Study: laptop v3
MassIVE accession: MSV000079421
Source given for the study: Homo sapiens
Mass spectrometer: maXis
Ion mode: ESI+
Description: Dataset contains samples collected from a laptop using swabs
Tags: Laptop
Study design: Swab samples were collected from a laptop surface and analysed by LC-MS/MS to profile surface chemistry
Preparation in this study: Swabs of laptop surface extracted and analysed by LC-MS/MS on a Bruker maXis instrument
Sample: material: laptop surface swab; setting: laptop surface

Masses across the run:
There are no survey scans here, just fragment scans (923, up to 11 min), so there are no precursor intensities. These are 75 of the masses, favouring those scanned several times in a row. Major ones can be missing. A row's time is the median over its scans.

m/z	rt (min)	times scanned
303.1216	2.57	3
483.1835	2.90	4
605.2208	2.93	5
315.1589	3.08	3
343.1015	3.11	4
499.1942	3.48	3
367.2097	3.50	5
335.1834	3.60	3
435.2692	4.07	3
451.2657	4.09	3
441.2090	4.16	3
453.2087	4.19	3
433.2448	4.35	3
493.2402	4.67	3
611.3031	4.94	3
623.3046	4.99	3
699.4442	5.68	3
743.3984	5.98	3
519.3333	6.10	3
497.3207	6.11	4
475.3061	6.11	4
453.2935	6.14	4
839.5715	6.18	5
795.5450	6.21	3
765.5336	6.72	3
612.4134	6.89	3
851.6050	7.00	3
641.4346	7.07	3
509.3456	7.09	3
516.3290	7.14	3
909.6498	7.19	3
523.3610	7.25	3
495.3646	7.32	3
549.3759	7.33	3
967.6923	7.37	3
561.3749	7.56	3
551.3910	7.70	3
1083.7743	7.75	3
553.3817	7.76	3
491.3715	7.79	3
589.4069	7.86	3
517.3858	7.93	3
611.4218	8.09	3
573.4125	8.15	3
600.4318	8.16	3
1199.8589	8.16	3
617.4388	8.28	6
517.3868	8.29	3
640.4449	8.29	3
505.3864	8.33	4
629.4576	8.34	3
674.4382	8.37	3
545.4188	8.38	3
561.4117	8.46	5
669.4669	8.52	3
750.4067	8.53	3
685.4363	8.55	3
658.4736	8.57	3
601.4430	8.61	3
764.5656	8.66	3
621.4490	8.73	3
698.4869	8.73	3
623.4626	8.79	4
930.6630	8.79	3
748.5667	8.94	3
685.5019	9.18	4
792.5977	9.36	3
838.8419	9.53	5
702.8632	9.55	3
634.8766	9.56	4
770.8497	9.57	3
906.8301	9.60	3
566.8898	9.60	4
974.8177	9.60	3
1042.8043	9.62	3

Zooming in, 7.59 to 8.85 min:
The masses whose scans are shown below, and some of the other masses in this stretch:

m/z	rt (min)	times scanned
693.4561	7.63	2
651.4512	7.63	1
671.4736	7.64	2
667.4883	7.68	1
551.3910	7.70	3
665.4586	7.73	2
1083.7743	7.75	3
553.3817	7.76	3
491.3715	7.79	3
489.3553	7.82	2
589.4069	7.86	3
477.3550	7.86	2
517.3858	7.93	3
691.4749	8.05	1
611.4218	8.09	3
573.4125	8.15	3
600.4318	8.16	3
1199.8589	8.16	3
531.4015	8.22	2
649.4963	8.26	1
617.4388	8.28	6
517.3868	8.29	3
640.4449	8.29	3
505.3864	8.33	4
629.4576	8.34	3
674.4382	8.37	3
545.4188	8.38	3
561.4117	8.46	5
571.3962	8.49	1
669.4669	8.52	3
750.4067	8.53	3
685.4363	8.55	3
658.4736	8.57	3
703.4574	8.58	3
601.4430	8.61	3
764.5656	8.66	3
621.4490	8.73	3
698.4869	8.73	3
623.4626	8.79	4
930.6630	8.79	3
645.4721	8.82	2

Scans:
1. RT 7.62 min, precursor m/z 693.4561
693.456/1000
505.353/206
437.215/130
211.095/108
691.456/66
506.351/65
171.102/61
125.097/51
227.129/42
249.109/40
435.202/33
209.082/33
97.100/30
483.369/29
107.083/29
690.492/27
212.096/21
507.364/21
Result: Ion formula probably C37H66NaO10+.
Assigned peaks:
693.456 C37H66NaO10+ precursor
507.364 C28H52NaO6+
437.215 C21H34NaO8+
249.109 C12H18NaO4+
227.129 C12H19O4+
209.082 C11H13O4+
171.102 C9H15O3+
125.097 C8H13O+
97.100 C7H13+

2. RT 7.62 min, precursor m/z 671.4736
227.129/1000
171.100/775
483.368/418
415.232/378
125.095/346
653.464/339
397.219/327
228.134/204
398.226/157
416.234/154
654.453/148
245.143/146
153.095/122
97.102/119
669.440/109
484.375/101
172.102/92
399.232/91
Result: Ion formula probably C37H67O10+. This ion alone may not settle the call.

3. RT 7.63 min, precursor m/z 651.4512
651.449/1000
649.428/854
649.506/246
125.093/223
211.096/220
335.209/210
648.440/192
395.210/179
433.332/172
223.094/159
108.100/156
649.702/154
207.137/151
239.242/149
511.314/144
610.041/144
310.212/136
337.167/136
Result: No formula scored well. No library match.

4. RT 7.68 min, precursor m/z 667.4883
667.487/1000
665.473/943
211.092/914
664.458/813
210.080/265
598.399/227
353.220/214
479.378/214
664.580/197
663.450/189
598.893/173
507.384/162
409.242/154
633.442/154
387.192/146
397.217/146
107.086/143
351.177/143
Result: By mass alone: 107.086 C8H11+. No formula scored well. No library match.

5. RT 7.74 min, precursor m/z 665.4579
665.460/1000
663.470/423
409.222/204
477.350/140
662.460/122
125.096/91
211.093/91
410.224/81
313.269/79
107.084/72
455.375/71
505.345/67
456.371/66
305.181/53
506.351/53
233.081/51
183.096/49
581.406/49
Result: By mass alone: 125.096 C8H13O+. No formula scored well. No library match.

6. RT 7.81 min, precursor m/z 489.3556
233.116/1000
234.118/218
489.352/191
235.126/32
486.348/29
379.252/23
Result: Ion formula probably C30H49O5+. A better scan would help confirm this.
Assigned peaks:
489.352 C30H49O5+ precursor
233.116 C14H17O3+

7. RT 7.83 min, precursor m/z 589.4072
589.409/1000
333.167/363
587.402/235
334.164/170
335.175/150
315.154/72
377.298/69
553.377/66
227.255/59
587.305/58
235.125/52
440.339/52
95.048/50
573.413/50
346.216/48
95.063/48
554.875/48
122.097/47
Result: Ion formula probably C35H57O7+. A better scan would help confirm this.

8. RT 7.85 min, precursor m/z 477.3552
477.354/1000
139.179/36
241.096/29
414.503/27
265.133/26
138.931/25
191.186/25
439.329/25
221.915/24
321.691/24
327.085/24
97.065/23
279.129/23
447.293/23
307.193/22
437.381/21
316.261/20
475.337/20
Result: Ion formula probably C29H49O5+. A better scan would help confirm this.

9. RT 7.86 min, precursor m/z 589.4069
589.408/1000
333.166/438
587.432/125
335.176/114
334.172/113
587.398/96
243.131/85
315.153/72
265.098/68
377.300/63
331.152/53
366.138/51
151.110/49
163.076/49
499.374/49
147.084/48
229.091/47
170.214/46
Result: Ion formula probably C35H57O7+. A better scan would help confirm this.

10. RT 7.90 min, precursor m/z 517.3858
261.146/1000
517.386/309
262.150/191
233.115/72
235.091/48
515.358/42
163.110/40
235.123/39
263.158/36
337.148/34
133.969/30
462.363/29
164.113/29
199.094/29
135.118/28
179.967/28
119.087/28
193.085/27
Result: C30H54NaO5+; most likely C30H54O5 as [M+Na]+. No structure assigned. A better scan would help confirm this.
Assigned peaks:
517.386 C30H54NaO5+ precursor
261.146 C14H22NaO3+
233.115 C12H18NaO3+
163.110 C9H16NaO+

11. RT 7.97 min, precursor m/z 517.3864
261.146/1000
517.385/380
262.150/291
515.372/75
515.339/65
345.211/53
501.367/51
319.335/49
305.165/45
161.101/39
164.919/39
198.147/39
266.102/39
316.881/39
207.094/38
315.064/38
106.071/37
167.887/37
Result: C30H54NaO5+; most likely C30H54O5 as [M+Na]+. No structure assigned. A better scan would help confirm this.
Assigned peaks:
517.385 C30H54NaO5+ precursor
261.146 C14H22NaO3+

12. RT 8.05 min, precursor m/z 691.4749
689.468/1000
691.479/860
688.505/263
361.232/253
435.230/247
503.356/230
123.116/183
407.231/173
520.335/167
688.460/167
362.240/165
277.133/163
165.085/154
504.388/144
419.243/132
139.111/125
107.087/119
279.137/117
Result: By mass alone: 123.116 C9H15+. No formula scored well. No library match.

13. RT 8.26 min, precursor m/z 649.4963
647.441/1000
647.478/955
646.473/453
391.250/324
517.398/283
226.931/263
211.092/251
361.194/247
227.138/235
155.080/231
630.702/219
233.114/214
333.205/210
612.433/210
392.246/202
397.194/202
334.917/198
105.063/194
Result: No formula scored well. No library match.

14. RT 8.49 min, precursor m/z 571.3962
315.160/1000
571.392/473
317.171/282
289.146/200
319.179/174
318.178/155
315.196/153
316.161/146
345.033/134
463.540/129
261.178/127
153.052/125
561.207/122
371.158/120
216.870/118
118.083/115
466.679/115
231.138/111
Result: Ion formula probably C33H56NaO6+.

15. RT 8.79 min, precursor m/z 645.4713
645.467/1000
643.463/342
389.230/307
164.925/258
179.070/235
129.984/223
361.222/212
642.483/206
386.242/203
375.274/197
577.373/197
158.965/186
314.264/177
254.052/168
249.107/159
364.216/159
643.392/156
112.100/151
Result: Ion formula probably C39H65O7+. Much of the strong signal is not assigned to this ion.

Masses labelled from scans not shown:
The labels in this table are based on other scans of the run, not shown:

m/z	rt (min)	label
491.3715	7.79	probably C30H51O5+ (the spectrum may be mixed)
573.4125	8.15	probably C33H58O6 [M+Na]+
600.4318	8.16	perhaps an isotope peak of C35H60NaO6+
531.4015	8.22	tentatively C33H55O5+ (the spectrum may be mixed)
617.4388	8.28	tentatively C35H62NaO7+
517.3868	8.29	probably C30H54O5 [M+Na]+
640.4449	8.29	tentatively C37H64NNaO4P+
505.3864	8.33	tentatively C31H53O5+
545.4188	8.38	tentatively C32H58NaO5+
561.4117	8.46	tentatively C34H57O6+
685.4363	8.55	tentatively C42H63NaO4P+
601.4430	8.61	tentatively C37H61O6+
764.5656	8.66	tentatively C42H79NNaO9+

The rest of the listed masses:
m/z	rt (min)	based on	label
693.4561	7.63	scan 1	tentatively C37H66NaO10+
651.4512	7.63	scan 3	unknown
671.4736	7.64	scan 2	tentatively C37H67O10+
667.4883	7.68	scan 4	unknown
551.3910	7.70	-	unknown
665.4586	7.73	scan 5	unknown
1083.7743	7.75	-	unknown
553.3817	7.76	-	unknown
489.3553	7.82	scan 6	tentatively C30H49O5+
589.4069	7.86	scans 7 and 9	tentatively C35H57O7+
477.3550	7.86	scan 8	tentatively C29H49O5+
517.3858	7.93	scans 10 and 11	probably C30H54O5 [M+Na]+
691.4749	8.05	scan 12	unknown
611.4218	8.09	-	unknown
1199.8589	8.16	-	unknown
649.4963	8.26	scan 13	unknown
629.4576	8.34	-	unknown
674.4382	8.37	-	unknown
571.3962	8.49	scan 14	tentatively C33H56NaO6+
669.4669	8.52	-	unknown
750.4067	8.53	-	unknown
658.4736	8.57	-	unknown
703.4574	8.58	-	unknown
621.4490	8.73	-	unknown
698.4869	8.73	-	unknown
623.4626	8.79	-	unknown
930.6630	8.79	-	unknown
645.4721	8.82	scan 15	tentatively C39H65O7+ (the spectrum may be mixed)